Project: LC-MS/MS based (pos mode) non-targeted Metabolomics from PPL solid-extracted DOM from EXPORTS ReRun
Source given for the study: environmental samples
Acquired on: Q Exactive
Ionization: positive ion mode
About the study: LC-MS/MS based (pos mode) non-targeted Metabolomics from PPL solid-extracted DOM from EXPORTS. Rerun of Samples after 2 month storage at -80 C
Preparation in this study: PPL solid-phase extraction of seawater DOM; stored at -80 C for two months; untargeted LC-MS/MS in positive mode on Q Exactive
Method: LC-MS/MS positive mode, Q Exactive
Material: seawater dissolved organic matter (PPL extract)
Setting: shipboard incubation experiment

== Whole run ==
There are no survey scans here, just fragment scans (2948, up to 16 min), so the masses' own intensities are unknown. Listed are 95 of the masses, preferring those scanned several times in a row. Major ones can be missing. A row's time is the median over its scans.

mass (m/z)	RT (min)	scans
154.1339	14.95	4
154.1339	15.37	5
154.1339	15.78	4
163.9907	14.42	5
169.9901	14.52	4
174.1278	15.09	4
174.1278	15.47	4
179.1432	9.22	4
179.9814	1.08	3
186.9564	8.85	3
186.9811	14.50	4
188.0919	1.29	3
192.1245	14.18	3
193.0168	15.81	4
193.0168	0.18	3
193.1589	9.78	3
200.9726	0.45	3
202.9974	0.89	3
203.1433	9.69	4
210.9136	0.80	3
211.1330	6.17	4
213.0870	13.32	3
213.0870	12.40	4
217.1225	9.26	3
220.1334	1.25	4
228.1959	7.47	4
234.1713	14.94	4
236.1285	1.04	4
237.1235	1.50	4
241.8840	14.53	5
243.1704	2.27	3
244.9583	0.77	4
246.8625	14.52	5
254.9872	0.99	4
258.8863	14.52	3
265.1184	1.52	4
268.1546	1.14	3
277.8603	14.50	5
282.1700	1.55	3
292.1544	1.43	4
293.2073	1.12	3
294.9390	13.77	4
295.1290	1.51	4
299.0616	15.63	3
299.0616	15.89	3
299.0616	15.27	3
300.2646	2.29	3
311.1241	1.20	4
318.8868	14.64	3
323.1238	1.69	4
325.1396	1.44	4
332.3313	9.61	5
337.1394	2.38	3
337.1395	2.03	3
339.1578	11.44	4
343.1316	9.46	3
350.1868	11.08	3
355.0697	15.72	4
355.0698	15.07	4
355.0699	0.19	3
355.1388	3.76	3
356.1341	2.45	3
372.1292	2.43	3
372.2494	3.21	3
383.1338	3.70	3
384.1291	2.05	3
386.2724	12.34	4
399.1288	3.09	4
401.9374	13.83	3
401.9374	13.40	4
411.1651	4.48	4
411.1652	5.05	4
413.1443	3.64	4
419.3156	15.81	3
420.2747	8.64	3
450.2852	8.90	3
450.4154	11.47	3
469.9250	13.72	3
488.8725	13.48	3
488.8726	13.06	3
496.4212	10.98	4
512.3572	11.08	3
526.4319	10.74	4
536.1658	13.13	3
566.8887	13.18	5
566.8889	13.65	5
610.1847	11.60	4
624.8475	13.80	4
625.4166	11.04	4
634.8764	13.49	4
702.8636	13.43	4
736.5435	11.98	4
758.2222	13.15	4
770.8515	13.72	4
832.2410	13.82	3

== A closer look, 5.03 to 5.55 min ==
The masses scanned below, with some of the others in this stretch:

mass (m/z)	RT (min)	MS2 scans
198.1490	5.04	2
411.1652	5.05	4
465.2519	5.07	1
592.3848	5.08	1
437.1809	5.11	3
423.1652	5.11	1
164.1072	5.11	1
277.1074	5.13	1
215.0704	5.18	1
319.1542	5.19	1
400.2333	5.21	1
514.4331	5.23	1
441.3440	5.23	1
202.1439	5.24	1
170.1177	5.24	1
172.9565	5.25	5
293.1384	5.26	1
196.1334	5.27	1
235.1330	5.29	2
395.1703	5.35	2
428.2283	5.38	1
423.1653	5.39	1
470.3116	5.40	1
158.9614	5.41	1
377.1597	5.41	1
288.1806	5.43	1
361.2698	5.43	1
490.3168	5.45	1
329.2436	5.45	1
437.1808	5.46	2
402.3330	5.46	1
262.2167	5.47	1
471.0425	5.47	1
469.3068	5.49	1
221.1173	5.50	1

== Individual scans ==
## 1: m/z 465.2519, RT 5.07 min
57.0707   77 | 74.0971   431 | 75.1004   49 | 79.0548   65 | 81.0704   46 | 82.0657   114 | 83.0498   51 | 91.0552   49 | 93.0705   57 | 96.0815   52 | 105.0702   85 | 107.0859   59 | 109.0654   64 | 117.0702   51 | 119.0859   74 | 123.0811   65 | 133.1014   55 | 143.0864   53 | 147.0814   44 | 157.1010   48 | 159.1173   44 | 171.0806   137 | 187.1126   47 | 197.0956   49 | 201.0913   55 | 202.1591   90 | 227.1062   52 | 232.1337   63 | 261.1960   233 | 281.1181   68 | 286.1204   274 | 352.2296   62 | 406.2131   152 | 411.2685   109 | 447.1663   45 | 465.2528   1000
By mass alone: 171.0806 C12H11O+, 159.1173 C12H15+, 143.0864 C11H11+, 133.1014 C10H13+, 123.0811 C8H11O+, 119.0859 C9H11+, 117.0702 C9H9+, 109.0654 C7H9O+, 107.0859 C8H11+, 105.0702 C8H9+, 96.0815 C6H10N+, 93.0705 C7H9+, 83.0498 C5H7O+, 82.0657 C5H8N+, 81.0704 C6H9+, 79.0548 C6H7+, 74.0971 C4H12N+.

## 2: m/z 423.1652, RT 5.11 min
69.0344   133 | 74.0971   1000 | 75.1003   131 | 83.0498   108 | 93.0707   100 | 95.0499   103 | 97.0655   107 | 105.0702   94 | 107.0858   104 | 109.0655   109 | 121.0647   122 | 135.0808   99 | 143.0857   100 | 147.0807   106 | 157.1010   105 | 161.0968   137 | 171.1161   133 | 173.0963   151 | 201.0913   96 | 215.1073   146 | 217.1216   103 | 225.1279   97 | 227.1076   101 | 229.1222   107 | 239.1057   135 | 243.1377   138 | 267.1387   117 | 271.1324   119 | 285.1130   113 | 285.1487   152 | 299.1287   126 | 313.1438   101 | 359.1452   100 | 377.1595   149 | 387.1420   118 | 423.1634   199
Tentative composition C21H27O9+.
Annotated peaks: 69.0344 = C4H5O+ | 83.0498 = C5H7O+ | 93.0707 = C7H9+ | 95.0499 = C6H7O+ | 97.0655 = C6H9O+ | 105.0702 = C8H9+ | 107.0858 = C8H11+ | 109.0655 = C7H9O+ | 121.0647 = C8H9O+ | 135.0808 = C9H11O+ | 143.0857 = C11H11+ | 147.0807 = C10H11O+ | 157.1010 = C12H13+ | 161.0968 = C11H13O+ | 173.0963 = C12H13O+ | 201.0913 = C13H13O2+ | 215.1073 = C14H15O2+ | 225.1279 = C16H17O+ | 227.1076 = C15H15O2+ | 229.1222 = C15H17O2+ | 243.1377 = C16H19O2+ | 267.1387 = C18H19O2+ | 285.1130 = C17H17O4+ | 285.1487 = C18H21O3+ | 299.1287 = C18H19O4+ | 313.1438 = C19H21O4+ | 377.1595 = C20H25O7+ | 423.1634 = C21H27O9+ precursor

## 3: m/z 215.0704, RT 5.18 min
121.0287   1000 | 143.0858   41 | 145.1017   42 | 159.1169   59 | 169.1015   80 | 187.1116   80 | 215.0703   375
C13H11O3+; most likely C13H10O3 as [M+H]+. No structure assigned. This scan alone may not settle the call.
Annotated peaks: 121.0287 = C7H5O2+ | 143.0858 = C11H11+ | 215.0703 = C13H11O3+ precursor
Ranked candidates for C13H10O3 [M+H]+: Phenyl salicylate, O=C(Oc1ccccc1)c1ccccc1O: 0.13 | 4,4'-Dihydroxybenzophenone, O=C(c1ccc(O)cc1)c1ccc(O)cc1: 0.04 | other: 0.83

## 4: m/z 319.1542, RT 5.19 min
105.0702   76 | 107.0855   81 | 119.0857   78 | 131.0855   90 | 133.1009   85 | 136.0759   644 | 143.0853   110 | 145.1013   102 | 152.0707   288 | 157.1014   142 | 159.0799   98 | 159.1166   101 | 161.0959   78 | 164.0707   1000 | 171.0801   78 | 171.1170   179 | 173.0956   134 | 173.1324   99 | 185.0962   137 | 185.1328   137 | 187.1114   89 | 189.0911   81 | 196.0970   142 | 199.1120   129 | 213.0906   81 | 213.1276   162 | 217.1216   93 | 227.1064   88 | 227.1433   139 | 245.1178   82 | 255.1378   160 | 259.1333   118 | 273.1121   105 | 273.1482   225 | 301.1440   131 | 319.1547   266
C18H23O5+; most likely C18H22O5 as [M+H]+. No structure assigned.

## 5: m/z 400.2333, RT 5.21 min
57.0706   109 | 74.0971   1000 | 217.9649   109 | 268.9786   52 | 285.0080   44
Tentative composition C20H34NO7+. This ion alone may not settle the call.
Annotated peaks: 57.0706 = C4H9+ | 74.0971 = C4H12N+

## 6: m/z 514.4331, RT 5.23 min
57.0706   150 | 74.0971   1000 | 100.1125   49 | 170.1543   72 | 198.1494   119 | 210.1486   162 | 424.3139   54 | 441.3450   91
By mass alone: 170.1543 C10H20NO+, 74.0971 C4H12N+.

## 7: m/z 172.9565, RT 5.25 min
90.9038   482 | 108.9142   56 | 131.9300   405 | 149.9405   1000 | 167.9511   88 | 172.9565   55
Likely inorganic or metal-containing ion.

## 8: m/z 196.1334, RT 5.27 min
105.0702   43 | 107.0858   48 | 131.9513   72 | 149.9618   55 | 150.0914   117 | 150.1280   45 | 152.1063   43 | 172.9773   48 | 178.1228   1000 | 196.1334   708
Composition C11H18NO2+; not identified further. This scan alone may not settle the call.
Annotated peaks: 105.0702 = C8H9+ | 107.0858 = C8H11+ | 150.0914 = C9H12NO+ | 150.1280 = C10H16N+ | 178.1228 = C11H16NO+ | 196.1334 = C11H18NO2+ precursor

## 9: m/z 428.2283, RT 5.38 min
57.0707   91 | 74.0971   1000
By mass alone: 74.0971 C4H12N+. Ranked ion formulas (unconfirmed): C21H34NO8+, score 0.71.

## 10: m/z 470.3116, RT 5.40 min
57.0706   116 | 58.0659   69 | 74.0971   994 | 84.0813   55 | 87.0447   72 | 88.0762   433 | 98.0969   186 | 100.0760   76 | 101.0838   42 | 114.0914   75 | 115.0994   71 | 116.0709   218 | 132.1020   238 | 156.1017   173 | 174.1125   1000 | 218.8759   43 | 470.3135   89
[M+H]+ of C25H43NO7; best candidate, uncertain: CCC1OC(=O)C(C)C(OC2OC(C)C(O)C(N(C)C)C2O)C(C)CC(C)C(=O)C=CC1C.
Annotated peaks: 57.0706 = C4H9+ | 58.0659 = C3H8N+ | 74.0971 = C4H12N+ | 84.0813 = C5H10N+ | 87.0447 = C4H7O2+ | 88.0762 = C4H10NO+ | 98.0969 = C6H12N+ | 100.0760 = C5H10NO+ | 114.0914 = C6H12NO+ | 116.0709 = C5H10NO2+ | 132.1020 = C6H14NO2+ | 156.1017 = C8H14NO2+ | 174.1125 = C8H16NO3+ | 470.3135 = C25H44NO7+ precursor
Ranked candidates for C25H43NO7 [M+H]+: CCC1OC(=O)C(C)C(OC2OC(C)C(O)C(N(C)C)C2O)C(C)CC(C)C(=O)C=CC1C: 0.52 | other: 0.48

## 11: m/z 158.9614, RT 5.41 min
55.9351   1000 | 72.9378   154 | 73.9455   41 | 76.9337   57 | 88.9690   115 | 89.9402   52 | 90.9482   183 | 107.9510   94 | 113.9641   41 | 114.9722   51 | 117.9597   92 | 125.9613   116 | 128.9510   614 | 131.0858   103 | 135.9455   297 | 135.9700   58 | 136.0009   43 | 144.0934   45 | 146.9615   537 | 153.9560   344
Likely salt cluster ion.

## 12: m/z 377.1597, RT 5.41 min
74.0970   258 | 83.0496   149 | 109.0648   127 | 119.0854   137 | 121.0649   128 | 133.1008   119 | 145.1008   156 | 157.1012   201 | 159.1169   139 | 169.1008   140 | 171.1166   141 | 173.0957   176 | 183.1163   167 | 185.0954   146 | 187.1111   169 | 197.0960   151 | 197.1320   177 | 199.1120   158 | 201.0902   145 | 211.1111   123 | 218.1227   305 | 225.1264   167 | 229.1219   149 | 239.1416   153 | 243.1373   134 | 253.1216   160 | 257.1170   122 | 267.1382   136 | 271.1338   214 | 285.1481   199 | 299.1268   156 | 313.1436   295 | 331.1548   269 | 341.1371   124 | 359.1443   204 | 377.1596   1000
C20H25O7+; most likely C20H24O7 as [M+H]+. No structure assigned.
Annotated peaks: 83.0496 = C5H7O+ | 109.0648 = C7H9O+ | 119.0854 = C9H11+ | 121.0649 = C8H9O+ | 133.1008 = C10H13+ | 145.1008 = C11H13+ | 157.1012 = C12H13+ | 159.1169 = C12H15+ | 169.1008 = C13H13+ | 171.1166 = C13H15+ | 173.0957 = C12H13O+ | 197.0960 = C14H13O+ | 199.1120 = C14H15O+ | 267.1382 = C18H19O2+ | 271.1338 = C17H19O3+ | 313.1436 = C19H21O4+ | 331.1548 = C19H23O5+ | 377.1596 = C20H25O7+ precursor
Ranked candidates for C20H24O7 [M+H]+: Shinjudilactone, CC1=CC(=O)C(O)C2(C)C1CC1OC(=O)CC3C(C)C4(O)C(=O)OCC13C42: 0.33 | CC1CC2OC(=O)C3(O)CCCC(C14CC(c1ccoc1)OC4=O)C23CO: 0.09 | other: 0.58

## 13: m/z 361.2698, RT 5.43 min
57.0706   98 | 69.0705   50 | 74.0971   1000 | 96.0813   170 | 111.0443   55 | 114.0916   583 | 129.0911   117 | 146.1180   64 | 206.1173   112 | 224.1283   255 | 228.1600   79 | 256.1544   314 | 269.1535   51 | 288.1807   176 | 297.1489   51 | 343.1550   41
Tentative composition C18H37N2O5+. This ion alone may not settle the call.
Annotated peaks: 57.0706 = C4H9+ | 69.0705 = C5H9+ | 74.0971 = C4H12N+ | 96.0813 = C6H10N+ | 111.0443 = C6H7O2+ | 114.0916 = C6H12NO+ | 129.0911 = C7H13O2+ | 146.1180 = C7H16NO2+ | 228.1600 = C12H22NO3+ | 288.1807 = C14H26NO5+

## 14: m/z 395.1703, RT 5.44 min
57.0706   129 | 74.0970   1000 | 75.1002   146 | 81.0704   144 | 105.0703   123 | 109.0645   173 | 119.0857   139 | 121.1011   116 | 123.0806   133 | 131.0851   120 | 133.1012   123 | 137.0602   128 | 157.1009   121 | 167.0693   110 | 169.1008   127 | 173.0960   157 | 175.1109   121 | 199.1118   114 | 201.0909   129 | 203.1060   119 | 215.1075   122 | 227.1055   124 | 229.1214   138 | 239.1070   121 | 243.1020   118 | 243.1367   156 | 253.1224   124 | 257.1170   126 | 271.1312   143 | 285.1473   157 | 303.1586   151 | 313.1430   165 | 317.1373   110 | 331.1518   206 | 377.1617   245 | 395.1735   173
C20H27O8+; most likely C20H26O8 as [M+H]+. No structure assigned.
Annotated peaks: 57.0706 = C4H9+ | 81.0704 = C6H9+ | 105.0703 = C8H9+ | 109.0645 = C7H9O+ | 119.0857 = C9H11+ | 121.1011 = C9H13+ | 123.0806 = C8H11O+ | 131.0851 = C10H11+ | 133.1012 = C10H13+ | 137.0602 = C8H9O2+ | 157.1009 = C12H13+ | 169.1008 = C13H13+ | 173.0960 = C12H13O+ | 199.1118 = C14H15O+ | 201.0909 = C13H13O2+ | 215.1075 = C14H15O2+ | 243.1020 = C15H15O3+ | 253.1224 = C17H17O2+ | 377.1617 = C20H25O7+ | 395.1735 = C20H27O8+ precursor
Ranked candidates for C20H26O8 [M+H]+: Glaucarubolone, CC1=CC(=O)C(O)C2(C)C1CC1OC(=O)C(O)C3C(C)C(O)C4(O)OCC13C42: 0.10 | CC1COC2CC34C5CC(C(C)(C)C)C36C(OC(=O)C6O)OC4(C(=O)O5)C12O: 0.04 | Samaderine E, CC1=CC(=O)C(O)C2(C)C1CC1OC(=O)CC3(O)C4(C)OCC13C2C(O)C4O: 0.03 | other: 0.83

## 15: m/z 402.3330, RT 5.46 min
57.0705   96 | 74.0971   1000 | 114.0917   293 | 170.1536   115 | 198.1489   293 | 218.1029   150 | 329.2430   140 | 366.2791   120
By mass alone: 114.0917 C6H12NO+, 74.0971 C4H12N+, 57.0705 C4H9+. Ranked ion formulas (unconfirmed): C21H44N3O4+, score 0.16.

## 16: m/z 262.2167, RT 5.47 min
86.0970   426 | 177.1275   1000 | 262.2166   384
Composition C17H28NO+; not identified further.
Annotated peaks: 86.0970 = C5H12N+ | 177.1275 = C12H17O+ | 262.2166 = C17H28NO+ precursor

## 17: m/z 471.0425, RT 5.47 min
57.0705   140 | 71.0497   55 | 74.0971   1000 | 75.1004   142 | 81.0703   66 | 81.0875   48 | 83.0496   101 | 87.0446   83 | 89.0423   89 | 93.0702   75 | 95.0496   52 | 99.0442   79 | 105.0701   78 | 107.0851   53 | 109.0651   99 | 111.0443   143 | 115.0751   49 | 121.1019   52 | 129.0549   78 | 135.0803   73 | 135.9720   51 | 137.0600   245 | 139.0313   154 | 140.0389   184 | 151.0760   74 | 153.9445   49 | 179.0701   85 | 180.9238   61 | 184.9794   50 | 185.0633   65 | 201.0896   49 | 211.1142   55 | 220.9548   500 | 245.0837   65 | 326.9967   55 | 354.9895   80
By mass alone: 151.0760 C9H11O2+, 137.0600 C8H9O2+, 129.0549 C6H9O3+, 121.1019 C9H13+, 111.0443 C6H7O2+, 109.0651 C7H9O+, 105.0701 C8H9+, 99.0442 C5H7O2+, 95.0496 C6H7O+, 93.0702 C7H9+, 87.0446 C4H7O2+, 83.0496 C5H7O+, 81.0703 C6H9+, 74.0971 C4H12N+, 71.0497 C4H7O+.

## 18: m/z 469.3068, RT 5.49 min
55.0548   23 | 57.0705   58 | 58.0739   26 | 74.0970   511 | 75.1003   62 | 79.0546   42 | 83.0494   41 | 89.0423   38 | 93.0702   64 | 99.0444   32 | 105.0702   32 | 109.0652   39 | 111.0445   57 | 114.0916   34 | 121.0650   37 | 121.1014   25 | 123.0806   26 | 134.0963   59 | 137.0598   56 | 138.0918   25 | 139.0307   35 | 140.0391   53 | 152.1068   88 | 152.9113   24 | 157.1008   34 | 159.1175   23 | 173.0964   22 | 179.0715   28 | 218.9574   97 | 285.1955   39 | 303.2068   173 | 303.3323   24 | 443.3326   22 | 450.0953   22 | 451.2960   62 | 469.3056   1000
Tentative composition C28H41N2O4+.
Annotated peaks: 55.0548 = C4H7+ | 57.0705 = C4H9+ | 74.0970 = C4H12N+ | 79.0546 = C6H7+ | 83.0494 = C5H7O+ | 93.0702 = C7H9+ | 99.0444 = C5H7O2+ | 105.0702 = C8H9+ | 109.0652 = C7H9O+ | 111.0445 = C6H7O2+ | 114.0916 = C6H12NO+ | 121.0650 = C8H9O+ | 121.1014 = C9H13+ | 123.0806 = C8H11O+ | 134.0963 = C9H12N+ | 137.0598 = C8H9O2+ | 138.0918 = C8H12NO+ | 152.1068 = C9H14NO+ | 157.1008 = C12H13+ | 159.1175 = C12H15+ | 173.0964 = C12H13O+ | 179.0715 = C10H11O3+ | 303.2068 = C18H27N2O2+ | 451.2960 = C28H39N2O3+ | 469.3056 = C28H41N2O4+ precursor

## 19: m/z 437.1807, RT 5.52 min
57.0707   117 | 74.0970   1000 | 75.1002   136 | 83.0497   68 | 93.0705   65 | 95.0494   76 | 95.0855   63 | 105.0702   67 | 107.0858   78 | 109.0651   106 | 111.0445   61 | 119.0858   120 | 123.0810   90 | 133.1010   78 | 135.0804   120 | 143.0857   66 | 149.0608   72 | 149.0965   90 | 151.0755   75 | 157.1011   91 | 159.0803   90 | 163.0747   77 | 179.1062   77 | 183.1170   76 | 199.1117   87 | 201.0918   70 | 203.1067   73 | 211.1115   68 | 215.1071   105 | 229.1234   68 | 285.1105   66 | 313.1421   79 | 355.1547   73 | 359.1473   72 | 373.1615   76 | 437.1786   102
Composition C22H29O9+; not identified further. This scan alone may not settle the call. Some main peaks are unassigned, so the spectrum may be mixed.

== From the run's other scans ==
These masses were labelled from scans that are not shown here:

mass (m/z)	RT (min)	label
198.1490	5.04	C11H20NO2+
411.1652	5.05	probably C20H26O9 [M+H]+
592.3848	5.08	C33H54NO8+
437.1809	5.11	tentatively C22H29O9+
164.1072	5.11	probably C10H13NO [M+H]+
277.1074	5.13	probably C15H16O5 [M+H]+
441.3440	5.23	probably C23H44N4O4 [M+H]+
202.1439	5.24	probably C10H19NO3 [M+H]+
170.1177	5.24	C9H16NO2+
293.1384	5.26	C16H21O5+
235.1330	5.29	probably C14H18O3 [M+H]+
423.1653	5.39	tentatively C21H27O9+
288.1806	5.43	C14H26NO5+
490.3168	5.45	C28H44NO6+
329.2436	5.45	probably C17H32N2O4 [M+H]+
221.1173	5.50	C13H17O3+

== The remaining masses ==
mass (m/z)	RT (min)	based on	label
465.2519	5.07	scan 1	not assigned
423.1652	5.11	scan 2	tentatively C21H27O9+
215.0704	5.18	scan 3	probably C13H10O3 [M+H]+
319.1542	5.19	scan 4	probably C18H22O5 [M+H]+
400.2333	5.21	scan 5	tentatively C20H34NO7+
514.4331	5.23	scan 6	not assigned
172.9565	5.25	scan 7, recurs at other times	probably an inorganic or metal-containing ion (perhaps background, or a peak's tail)
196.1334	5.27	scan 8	probably C11H18NO2+
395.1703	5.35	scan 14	probably C20H26O8 [M+H]+
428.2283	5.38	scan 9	not assigned
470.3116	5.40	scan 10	tentatively CCC1OC(=O)C(C)C(OC2OC(C)C(O)C(N(C)C)C2O)C(C)CC(C)C(=O)C=CC1C, C25H43NO7 [M+H]+
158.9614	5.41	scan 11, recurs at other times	probably a salt cluster ion (perhaps background, or a peak's tail)
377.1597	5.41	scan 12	probably C20H24O7 [M+H]+
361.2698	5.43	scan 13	tentatively C18H37N2O5+
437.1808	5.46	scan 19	probably C22H29O9+ (the spectrum may be mixed)
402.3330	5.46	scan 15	not assigned
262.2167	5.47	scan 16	C17H28NO+
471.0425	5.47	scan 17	not assigned
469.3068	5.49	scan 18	tentatively C28H41N2O4+